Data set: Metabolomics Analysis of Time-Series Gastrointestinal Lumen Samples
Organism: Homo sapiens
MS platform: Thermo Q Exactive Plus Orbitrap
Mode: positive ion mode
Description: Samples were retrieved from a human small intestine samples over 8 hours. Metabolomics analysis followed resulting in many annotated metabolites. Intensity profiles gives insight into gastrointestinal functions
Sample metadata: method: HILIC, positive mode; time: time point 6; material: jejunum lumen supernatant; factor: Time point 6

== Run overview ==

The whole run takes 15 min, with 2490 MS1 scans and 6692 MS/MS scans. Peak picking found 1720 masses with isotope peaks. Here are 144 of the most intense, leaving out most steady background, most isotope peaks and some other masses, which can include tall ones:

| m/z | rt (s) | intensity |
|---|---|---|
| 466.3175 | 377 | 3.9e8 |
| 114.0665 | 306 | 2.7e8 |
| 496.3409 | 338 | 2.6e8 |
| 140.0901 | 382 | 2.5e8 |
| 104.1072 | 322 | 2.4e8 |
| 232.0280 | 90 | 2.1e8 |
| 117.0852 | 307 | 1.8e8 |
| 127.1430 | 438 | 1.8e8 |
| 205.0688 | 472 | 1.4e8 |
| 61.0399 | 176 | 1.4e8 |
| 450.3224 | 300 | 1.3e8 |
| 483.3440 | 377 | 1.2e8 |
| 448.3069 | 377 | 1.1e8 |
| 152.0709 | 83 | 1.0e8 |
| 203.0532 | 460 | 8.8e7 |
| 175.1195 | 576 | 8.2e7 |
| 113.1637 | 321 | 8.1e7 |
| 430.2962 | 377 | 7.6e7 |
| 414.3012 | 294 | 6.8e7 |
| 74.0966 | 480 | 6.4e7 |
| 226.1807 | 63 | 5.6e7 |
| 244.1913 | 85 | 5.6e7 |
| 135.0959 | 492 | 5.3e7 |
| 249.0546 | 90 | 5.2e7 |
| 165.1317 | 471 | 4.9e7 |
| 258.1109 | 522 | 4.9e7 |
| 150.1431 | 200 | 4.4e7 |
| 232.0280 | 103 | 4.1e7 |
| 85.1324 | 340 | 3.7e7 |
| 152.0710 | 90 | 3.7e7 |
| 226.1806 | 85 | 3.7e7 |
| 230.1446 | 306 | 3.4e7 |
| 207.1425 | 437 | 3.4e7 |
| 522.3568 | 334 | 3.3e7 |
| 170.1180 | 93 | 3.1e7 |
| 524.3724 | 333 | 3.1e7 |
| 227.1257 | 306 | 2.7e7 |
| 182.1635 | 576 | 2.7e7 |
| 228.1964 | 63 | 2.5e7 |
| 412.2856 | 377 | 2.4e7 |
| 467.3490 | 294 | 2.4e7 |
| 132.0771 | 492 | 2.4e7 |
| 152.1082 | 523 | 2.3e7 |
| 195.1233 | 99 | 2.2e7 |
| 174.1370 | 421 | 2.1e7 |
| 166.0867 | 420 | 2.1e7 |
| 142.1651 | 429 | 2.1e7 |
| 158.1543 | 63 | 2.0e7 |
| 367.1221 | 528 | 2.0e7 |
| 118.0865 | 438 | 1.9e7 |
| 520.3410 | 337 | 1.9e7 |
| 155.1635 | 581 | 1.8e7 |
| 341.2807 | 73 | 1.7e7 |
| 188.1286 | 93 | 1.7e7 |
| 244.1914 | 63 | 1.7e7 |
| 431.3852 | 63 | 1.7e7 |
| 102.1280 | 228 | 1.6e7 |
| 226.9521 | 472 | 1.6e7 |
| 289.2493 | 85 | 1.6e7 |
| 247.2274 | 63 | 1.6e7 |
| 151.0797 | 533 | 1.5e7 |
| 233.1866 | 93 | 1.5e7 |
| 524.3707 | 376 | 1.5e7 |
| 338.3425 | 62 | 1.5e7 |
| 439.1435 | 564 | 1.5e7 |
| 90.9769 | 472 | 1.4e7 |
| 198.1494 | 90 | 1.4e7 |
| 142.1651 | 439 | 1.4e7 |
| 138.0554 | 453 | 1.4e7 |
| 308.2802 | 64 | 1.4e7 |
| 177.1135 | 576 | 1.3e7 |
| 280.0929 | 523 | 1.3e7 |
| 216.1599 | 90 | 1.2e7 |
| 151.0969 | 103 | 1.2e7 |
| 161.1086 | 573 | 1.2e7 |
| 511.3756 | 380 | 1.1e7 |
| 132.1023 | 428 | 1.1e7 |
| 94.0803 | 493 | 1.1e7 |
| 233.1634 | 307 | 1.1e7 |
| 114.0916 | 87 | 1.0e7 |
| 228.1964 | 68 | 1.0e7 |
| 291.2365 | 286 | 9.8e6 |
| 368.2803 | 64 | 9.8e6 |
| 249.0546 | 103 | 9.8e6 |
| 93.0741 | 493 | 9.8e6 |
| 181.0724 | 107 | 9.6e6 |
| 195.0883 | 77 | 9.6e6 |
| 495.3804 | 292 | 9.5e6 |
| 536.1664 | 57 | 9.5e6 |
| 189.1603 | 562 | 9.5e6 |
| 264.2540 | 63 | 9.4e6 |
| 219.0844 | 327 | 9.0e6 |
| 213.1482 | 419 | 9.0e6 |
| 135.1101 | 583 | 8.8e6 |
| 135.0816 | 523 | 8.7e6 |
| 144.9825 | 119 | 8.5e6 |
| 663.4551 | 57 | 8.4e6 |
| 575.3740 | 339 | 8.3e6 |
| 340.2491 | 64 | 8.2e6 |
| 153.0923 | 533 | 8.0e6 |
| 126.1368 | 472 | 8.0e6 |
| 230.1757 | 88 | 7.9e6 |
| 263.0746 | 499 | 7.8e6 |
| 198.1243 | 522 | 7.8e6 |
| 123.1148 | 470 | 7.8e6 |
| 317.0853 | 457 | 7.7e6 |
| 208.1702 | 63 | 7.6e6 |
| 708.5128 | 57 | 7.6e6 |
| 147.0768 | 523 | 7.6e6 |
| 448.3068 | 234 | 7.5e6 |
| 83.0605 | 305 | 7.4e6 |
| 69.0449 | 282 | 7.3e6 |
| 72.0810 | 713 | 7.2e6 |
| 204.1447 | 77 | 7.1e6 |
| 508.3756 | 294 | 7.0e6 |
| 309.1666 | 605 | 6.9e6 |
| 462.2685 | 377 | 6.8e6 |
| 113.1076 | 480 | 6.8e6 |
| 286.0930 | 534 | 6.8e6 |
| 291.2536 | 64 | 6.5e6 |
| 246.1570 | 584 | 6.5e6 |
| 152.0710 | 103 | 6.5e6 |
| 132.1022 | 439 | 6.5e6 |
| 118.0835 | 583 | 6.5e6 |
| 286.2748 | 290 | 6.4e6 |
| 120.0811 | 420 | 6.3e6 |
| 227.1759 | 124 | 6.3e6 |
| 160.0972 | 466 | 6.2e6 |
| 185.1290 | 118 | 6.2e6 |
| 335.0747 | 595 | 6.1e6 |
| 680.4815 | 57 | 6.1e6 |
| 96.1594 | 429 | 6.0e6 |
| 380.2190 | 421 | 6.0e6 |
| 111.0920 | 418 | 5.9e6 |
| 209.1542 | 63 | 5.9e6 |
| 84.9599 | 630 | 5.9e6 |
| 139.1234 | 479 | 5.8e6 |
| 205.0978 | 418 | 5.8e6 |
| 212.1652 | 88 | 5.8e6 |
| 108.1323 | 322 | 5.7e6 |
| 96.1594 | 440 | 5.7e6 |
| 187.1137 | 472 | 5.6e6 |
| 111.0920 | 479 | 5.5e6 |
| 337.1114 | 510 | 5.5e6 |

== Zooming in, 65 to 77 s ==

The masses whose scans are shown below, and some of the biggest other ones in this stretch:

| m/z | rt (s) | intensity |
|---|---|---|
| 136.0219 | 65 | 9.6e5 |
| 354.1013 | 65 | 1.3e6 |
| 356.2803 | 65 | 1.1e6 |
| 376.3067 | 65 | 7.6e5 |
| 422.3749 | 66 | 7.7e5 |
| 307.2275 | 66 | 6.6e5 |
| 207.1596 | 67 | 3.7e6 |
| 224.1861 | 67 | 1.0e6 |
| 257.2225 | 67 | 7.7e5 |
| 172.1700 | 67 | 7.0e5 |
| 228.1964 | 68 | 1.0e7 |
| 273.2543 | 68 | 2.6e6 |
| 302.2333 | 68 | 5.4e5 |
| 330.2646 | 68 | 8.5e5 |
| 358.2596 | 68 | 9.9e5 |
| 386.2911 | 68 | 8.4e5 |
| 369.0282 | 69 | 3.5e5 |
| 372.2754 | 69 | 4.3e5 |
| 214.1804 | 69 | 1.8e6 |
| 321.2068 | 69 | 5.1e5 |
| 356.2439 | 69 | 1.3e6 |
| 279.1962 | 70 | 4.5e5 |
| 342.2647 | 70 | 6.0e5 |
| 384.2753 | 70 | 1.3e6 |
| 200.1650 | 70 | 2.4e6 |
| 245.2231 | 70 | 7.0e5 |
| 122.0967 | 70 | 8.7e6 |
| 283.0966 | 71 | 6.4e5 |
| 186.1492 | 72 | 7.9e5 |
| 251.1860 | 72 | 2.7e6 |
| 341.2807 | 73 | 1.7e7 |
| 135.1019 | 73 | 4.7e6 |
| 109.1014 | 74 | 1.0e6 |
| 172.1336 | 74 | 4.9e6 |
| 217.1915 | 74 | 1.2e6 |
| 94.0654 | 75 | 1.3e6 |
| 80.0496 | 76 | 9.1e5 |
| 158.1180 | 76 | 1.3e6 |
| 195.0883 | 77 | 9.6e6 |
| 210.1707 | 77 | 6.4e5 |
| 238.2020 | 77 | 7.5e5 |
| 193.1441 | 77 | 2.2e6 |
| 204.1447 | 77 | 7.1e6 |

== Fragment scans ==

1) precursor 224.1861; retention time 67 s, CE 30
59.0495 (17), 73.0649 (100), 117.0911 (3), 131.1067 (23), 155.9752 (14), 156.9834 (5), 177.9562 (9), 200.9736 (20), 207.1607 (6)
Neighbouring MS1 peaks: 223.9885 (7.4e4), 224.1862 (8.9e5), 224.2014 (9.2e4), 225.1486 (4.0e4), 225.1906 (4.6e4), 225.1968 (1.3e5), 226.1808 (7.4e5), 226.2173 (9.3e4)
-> C10H26NO4+; most likely C10H22O4 as [M+NH4]+. No structure assigned. (p = 0.98). Likely class: Organooxygen compounds.
Peaks: 59.0495: C3H7O+; 73.0649: C4H9O+; 131.1067: C7H15O2+
Structure candidates for C10H22O4 [M+NH4]+, most likely first: 0.25 COCC(C)OCC(C)OCC(C)O; 0.75 not listed

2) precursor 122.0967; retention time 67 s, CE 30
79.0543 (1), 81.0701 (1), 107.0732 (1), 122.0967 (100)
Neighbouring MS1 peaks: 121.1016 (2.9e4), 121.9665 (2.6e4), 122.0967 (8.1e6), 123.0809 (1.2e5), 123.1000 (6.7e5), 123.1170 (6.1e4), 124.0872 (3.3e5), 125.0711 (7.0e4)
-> The ion is C8H12N+. (p = 1.00).
Peaks: 79.0543: C6H7+; 81.0701: C6H9+; 107.0732: C7H9N+•; 122.0967: C8H12N+ (precursor)

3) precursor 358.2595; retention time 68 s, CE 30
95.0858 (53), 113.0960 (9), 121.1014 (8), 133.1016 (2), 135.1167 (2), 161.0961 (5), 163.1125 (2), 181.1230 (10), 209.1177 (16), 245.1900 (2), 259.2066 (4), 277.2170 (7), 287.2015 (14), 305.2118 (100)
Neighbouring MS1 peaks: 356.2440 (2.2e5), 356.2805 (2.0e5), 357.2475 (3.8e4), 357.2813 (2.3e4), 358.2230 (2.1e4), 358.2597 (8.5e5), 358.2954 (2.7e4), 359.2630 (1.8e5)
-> Best ion formula, uncertain: C19H36NO5+. (p = 0.80).
Peaks: 95.0858: C7H11+; 113.0960: C7H13O+; 121.1014: C9H13+; 161.0961: C11H13O+; 181.1230: C11H17O2+; 259.2066: C18H27O+; 277.2170: C18H29O2+; 287.2015: C19H27O2+; 305.2118: C19H29O3+

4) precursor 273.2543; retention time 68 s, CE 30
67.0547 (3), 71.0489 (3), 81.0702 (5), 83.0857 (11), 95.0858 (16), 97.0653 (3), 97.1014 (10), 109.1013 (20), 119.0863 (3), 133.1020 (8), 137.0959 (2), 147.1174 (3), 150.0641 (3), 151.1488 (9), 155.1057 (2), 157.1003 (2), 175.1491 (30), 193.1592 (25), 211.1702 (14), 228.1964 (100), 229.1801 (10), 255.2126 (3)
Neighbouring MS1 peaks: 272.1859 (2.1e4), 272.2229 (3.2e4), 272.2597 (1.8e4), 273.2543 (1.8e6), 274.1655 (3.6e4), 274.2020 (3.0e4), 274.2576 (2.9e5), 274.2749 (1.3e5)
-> The ion is C15H33N2O2+. This ion alone may not settle the call. (p = 0.95).
Peaks: 81.0702: C6H9+; 83.0857: C6H11+; 95.0858: C7H11+; 97.1014: C7H13+; 109.1013: C8H13+; 133.1020: C10H13+; 228.1964: C13H26NO2+

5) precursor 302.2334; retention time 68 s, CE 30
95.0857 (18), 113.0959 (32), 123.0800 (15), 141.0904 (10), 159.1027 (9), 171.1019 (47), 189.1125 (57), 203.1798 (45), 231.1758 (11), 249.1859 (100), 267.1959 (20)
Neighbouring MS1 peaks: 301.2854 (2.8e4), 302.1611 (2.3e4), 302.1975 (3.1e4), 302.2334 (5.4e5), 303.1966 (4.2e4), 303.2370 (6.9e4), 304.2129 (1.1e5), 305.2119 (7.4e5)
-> Best ion formula, uncertain: C16H32NO4+. (p = 0.88).
Peaks: 95.0857: C7H11+; 113.0959: C7H13O+; 123.0800: C8H11O+; 141.0904: C8H13O2+; 159.1027: C8H15O3+; 171.1019: C9H15O3+; 189.1125: C9H17O4+; 203.1798: C15H23+; 231.1758: C16H23O+; 249.1859: C16H25O2+; 267.1959: C16H27O3+

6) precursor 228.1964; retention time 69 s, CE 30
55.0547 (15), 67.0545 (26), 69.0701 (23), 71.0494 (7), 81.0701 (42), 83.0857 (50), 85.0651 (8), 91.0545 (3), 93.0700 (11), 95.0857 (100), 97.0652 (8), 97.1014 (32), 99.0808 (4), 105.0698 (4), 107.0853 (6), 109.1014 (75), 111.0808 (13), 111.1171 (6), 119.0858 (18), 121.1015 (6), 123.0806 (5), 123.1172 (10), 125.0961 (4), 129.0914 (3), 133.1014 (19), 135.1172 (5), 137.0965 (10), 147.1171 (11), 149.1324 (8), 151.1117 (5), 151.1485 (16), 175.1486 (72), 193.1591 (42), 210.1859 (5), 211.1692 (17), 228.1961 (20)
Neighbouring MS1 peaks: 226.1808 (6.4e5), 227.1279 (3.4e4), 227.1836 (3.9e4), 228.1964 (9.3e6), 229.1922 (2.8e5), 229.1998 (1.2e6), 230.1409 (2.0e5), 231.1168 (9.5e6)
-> The ion is C13H26NO2+. (p = 1.00). Likely class: Fatty Acyls.
Peaks: 55.0547: C4H7+; 67.0545: C5H7+; 69.0701: C5H9+; 71.0494: C4H7O+; 81.0701: C6H9+; 83.0857: C6H11+; 85.0651: C5H9O+; 93.0700: C7H9+; 95.0857: C7H11+; 97.0652: C6H9O+; 97.1014: C7H13+; 99.0808: C6H11O+; 107.0853: C8H11+; 109.1014: C8H13+; 111.0808: C7H11O+; 111.1171: C8H15+; 119.0858: C9H11+; 121.1015: C9H13+; 123.0806: C8H11O+; 123.1172: C9H15+; 133.1014: C10H13+; 135.1172: C10H15+; 147.1171: C11H15+; 149.1324: C11H17+; 151.1117: C10H15O+; 151.1485: C11H19+; 175.1486: C13H19+; 193.1591: C13H21O+; 210.1859: C13H24NO+; 211.1692: C13H23O2+; 228.1961: C13H26NO2+ (precursor)

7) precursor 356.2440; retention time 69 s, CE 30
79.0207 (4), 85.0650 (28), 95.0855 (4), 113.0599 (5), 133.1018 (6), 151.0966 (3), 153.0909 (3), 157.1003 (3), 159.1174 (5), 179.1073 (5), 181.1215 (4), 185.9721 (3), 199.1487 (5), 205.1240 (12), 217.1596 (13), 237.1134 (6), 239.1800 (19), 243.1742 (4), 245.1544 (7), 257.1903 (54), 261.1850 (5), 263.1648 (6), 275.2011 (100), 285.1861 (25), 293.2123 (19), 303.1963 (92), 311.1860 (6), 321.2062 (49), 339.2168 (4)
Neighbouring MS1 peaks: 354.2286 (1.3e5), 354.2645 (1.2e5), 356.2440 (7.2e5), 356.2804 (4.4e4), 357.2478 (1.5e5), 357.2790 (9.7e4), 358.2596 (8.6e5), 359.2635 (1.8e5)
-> The ion is C19H34NO5+. (p = 1.00).
Peaks: 85.0650: C5H9O+; 113.0599: C6H9O2+; 133.1018: C10H13+; 159.1174: C12H15+; 179.1073: C11H15O2+; 239.1800: C18H23+; 243.1742: C17H23O+; 245.1544: C16H21O2+; 257.1903: C18H25O+; 261.1850: C17H25O2+; 263.1648: C16H23O3+; 275.2011: C18H27O2+; 285.1861: C19H25O2+; 293.2123: C18H29O3+; 303.1963: C19H27O3+; 311.1860: C17H27O5+; 321.2062: C19H29O4+

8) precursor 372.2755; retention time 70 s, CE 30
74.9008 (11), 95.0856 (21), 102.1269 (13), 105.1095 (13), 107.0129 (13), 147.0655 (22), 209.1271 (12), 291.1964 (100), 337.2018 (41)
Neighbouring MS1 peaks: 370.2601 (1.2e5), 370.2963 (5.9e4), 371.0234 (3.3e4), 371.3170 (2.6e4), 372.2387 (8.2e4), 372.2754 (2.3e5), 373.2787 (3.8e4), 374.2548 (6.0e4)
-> Best ion formula, uncertain: C20H38NO5+. (p = 0.67).
Peaks: 95.0856: C7H11+; 147.0655: C6H11O4+; 291.1964: C18H27O3+

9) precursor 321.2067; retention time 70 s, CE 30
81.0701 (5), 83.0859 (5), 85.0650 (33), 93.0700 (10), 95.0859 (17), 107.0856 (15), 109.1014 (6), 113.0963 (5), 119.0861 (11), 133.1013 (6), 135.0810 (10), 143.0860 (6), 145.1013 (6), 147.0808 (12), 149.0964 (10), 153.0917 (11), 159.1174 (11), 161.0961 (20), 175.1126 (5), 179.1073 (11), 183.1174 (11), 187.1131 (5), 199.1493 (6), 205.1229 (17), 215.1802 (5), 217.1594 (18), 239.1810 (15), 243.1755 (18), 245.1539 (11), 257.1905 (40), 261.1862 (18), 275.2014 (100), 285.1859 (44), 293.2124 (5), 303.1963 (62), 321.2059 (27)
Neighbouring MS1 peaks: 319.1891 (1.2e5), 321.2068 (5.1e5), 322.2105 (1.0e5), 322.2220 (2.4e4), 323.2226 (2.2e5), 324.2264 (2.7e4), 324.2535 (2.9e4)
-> Elutes with scan 7, which has this ion among its fragments, so it may be a piece broken off in the ion source. Without that clue: The ion is C19H29O4+. (p = 0.98).
Peaks: 81.0701: C6H9+; 83.0859: C6H11+; 85.0650: C5H9O+; 93.0700: C7H9+; 95.0859: C7H11+; 107.0856: C8H11+; 109.1014: C8H13+; 113.0963: C7H13O+; 119.0861: C9H11+; 133.1013: C10H13+; 135.0810: C9H11O+; 143.0860: C11H11+; 145.1013: C11H13+; 147.0808: C10H11O+; 149.0964: C10H13O+; 153.0917: C9H13O2+; 159.1174: C12H15+; 161.0961: C11H13O+; 175.1126: C12H15O+; 179.1073: C11H15O2+; 187.1131: C13H15O+; 199.1493: C15H19+; 205.1229: C13H17O2+; 215.1802: C16H23+; 217.1594: C15H21O+; 239.1810: C18H23+; 243.1755: C17H23O+; 245.1539: C16H21O2+; 257.1905: C18H25O+; 261.1862: C17H25O2+; 275.2014: C18H27O2+; 285.1859: C19H25O2+; 293.2124: C18H29O3+; 303.1963: C19H27O3+; 321.2059: C19H29O4+ (precursor)

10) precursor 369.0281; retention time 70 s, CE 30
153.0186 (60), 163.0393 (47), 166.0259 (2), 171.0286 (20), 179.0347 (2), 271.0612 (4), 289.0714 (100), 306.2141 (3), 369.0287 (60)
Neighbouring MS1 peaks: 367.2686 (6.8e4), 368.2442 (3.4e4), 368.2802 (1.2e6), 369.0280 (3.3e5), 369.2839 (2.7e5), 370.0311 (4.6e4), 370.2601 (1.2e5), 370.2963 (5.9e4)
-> C15H13O9S+; most likely C15H12O9S as [M+H]+. No structure assigned. (p = 0.99).
Peaks: 153.0186: C7H5O4+; 163.0393: C9H7O3+; 171.0286: C7H7O5+; 271.0612: C15H11O5+; 289.0714: C15H13O6+; 369.0287: C15H13O9S+ (precursor)
Structure candidates for C15H12O9S [M+H]+, most likely first: 0.28 O=C(C=Cc1ccc(O)c(OS(=O)(=O)O)c1)c1c(O)cc(O)cc1O; 0.72 not listed

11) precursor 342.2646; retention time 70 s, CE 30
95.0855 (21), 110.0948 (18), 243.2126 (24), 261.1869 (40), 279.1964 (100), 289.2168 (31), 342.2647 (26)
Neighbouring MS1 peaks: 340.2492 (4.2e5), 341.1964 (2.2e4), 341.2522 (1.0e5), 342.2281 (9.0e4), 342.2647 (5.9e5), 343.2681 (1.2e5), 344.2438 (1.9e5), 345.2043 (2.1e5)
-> The ion is C19H36NO4+. (p = 0.97).
Peaks: 95.0855: C7H11+; 279.1964: C17H27O3+; 289.2168: C19H29O2+; 342.2647: C19H36NO4+ (precursor)

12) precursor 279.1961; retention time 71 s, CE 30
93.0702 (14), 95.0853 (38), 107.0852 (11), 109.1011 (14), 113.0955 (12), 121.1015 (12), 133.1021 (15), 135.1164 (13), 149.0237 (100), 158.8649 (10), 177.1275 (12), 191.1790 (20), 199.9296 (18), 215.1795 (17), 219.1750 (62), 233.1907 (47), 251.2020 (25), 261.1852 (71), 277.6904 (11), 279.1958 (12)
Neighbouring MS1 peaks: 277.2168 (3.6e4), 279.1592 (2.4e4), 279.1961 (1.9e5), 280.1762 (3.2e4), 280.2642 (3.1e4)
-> Appears at about the same time as scan 11, whose fragments include this mass, so it may be a piece broken off in the ion source. Without that clue: The ion is C17H27O3+. (p = 0.99).
Peaks: 93.0702: C7H9+; 95.0853: C7H11+; 107.0852: C8H11+; 109.1011: C8H13+; 113.0955: C7H13O+; 121.1015: C9H13+; 133.1021: C10H13+; 135.1164: C10H15+; 177.1275: C12H17O+; 191.1790: C14H23+; 215.1795: C16H23+; 219.1750: C15H23O+; 233.1907: C16H25O+; 251.2020: C16H27O2+; 261.1852: C17H25O2+; 279.1958: C17H27O3+ (precursor)

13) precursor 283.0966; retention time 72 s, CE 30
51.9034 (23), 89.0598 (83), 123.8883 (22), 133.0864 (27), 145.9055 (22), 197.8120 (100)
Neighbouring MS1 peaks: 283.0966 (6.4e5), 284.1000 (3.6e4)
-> Low-mass fragments fit 133.0864 C6H13O3+, 89.0598 C4H9O2+. Commonly read as 133.0864 (polyethylene glycol unit), 89.0598 (polyethylene glycol unit), though other structures fit.

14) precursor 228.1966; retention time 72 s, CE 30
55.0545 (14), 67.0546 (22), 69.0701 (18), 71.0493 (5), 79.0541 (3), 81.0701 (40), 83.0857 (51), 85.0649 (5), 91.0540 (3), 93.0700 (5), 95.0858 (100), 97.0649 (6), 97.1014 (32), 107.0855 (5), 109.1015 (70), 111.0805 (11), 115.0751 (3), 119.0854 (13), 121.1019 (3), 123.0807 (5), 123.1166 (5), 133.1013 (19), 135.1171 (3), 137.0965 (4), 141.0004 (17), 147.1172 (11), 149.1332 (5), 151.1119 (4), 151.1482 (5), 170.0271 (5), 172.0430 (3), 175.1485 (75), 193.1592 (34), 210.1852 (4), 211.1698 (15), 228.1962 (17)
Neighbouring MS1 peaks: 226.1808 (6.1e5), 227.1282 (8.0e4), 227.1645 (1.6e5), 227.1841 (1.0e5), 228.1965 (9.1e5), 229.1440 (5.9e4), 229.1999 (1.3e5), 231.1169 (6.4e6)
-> The ion is C13H26NO2+. (p = 1.00). Likely class: Fatty Acyls.
Peaks: 55.0545: C4H7+; 67.0546: C5H7+; 69.0701: C5H9+; 71.0493: C4H7O+; 81.0701: C6H9+; 83.0857: C6H11+; 85.0649: C5H9O+; 93.0700: C7H9+; 95.0858: C7H11+; 97.0649: C6H9O+; 97.1014: C7H13+; 107.0855: C8H11+; 109.1015: C8H13+; 111.0805: C7H11O+; 119.0854: C9H11+; 123.0807: C8H11O+; 123.1166: C9H15+; 133.1013: C10H13+; 147.1172: C11H15+; 149.1332: C11H17+; 151.1119: C10H15O+; 151.1482: C11H19+; 175.1485: C13H19+; 193.1592: C13H21O+; 211.1698: C13H23O2+; 228.1962: C13H26NO2+ (precursor)

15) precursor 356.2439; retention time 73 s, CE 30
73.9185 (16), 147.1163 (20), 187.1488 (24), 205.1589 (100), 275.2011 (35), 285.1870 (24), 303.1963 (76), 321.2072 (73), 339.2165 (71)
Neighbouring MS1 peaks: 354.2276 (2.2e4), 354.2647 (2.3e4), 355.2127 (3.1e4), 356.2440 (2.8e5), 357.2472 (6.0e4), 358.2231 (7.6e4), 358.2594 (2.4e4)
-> C19H34NO5+; most likely C19H30O5 as [M+NH4]+. No structure assigned. (p = 0.99).
Peaks: 147.1163: C11H15+; 187.1488: C14H19+; 205.1589: C14H21O+; 275.2011: C18H27O2+; 303.1963: C19H27O3+; 321.2072: C19H29O4+; 339.2165: C19H31O5+
Structure candidates for C19H30O5 [M+NH4]+, most likely first: 0.04 CC1(C2CCC3(C)C(O)CCC3C2CC(=O)O)CCC(O)CC1=O; 0.03 CC(O)C(=O)C1(C)CCC2C(C)(C)C(=O)CCC2(C)C1CC(=O)O (in silico); 0.03 CC(=O)C1(C)CCC(C)C(C)(CCC(C)=CC(=O)O)C1CC(=O)O; 0.90 not listed

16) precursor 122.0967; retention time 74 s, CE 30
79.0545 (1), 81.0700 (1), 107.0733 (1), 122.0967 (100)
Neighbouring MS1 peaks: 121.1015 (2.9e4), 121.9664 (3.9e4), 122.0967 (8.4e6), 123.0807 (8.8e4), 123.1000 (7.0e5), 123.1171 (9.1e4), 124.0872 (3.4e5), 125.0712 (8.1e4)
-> The ion is C8H12N+. (p = 1.00).
Peaks: 79.0545: C6H7+; 81.0700: C6H9+; 107.0733: C7H9N+•; 122.0967: C8H12N+ (precursor)

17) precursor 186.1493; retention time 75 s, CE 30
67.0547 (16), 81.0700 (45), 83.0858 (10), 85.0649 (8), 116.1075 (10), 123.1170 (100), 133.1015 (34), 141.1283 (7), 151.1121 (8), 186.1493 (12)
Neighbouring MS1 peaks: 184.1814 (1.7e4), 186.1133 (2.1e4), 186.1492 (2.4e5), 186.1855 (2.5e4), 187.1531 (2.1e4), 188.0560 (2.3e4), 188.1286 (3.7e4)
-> The ion is C10H20NO2+. (p = 0.99).
Peaks: 67.0547: C5H7+; 81.0700: C6H9+; 83.0858: C6H11+; 85.0649: C5H9O+; 116.1075: C6H14NO+; 123.1170: C9H15+; 133.1015: C10H13+; 141.1283: C9H17O+; 151.1121: C10H15O+; 186.1493: C10H20NO2+ (precursor)

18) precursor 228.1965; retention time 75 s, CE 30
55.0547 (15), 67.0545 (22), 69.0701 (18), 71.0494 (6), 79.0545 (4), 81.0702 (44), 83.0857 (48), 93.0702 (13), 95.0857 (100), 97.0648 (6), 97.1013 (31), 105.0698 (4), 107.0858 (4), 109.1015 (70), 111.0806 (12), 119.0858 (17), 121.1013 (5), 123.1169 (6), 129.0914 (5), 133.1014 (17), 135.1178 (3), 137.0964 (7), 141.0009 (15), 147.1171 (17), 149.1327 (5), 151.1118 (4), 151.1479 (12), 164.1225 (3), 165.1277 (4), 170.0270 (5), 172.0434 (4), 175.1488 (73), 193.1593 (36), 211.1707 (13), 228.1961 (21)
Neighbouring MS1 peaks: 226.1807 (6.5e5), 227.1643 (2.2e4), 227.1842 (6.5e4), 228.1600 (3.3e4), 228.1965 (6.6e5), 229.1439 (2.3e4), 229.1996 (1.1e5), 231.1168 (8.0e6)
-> The ion is C13H26NO2+. (p = 1.00). Likely class: Fatty Acyls.
Peaks: 55.0547: C4H7+; 67.0545: C5H7+; 69.0701: C5H9+; 71.0494: C4H7O+; 81.0702: C6H9+; 83.0857: C6H11+; 93.0702: C7H9+; 95.0857: C7H11+; 97.0648: C6H9O+; 97.1013: C7H13+; 105.0698: C8H9+; 107.0858: C8H11+; 109.1015: C8H13+; 111.0806: C7H11O+; 119.0858: C9H11+; 121.1013: C9H13+; 123.1169: C9H15+; 129.0914: C7H13O2+; 133.1014: C10H13+; 147.1171: C11H15+; 149.1327: C11H17+; 151.1118: C10H15O+; 151.1479: C11H19+; 175.1488: C13H19+; 193.1593: C13H21O+; 211.1707: C13H23O2+; 228.1961: C13H26NO2+ (precursor)

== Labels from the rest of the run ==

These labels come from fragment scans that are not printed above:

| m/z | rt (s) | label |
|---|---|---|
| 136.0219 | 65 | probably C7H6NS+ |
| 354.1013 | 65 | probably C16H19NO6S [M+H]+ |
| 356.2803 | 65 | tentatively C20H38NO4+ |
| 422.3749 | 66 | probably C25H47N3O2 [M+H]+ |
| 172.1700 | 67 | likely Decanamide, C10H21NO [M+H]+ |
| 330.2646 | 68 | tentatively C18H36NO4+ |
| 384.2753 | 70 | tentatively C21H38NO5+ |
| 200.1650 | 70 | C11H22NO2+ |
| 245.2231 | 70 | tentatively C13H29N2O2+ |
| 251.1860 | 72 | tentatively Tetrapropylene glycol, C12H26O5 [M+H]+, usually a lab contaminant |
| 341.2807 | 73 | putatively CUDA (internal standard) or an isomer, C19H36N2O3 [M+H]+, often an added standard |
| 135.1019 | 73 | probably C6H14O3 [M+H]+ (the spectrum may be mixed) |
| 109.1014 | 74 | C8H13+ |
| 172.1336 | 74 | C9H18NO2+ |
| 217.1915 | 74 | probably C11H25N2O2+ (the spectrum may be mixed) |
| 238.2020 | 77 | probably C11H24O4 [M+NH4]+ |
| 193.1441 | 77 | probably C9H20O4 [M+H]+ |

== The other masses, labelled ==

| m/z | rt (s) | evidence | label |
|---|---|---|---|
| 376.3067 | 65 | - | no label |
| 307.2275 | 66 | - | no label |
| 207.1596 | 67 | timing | probably [M+H]+ of the molecule that gives 224.1861 (C10H22O4) |
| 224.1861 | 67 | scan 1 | probably C10H22O4 [M+NH4]+ |
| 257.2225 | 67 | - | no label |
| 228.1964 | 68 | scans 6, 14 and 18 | C13H26NO2+ |
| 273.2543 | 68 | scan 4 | probably C15H33N2O2+ |
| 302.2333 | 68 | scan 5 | tentatively C16H32NO4+ |
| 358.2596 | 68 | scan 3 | tentatively C19H36NO5+ |
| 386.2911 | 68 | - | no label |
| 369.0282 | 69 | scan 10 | probably C15H12O9S [M+H]+ |
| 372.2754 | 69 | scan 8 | tentatively C20H38NO5+ |
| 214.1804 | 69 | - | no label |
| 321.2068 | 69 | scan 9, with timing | probably [M+H-H2O]+ of the molecule that gives 356.2439 (C19H30O5) |
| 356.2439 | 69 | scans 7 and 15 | probably C19H30O5 [M+NH4]+ |
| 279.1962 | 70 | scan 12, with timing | C17H27O3+, probably an in-source fragment of the molecule that gives 342.2647 (C19H36NO4+) |
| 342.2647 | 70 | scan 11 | C19H36NO4+ |
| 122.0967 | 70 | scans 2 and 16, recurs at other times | C8H12N+ (perhaps background, or a peak's tail) |
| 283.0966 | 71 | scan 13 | no label |
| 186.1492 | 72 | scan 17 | C10H20NO2+ |
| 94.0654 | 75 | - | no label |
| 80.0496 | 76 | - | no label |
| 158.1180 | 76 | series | likely an ethoxylated polymer, one of a series 44.026 Da apart in neutral mass |
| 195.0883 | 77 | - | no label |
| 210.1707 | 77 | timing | probably [M+NH4]+ of the molecule that gives 193.1441 (C9H20O4) |
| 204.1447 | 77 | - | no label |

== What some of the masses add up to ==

- At 67 s, 2 masses probably come from one molecule, C10H22O4: 224.1861 [M+NH4]+ and 207.1596 [M+H]+.
- At 69 s, 2 masses probably come from one molecule, C19H30O5: 356.2439 [M+NH4]+ and 321.2068 [M+H-H2O]+.
- At 77 s, 2 masses probably come from one molecule, C9H20O4: 193.1441 [M+H]+ and 210.1707 [M+NH4]+.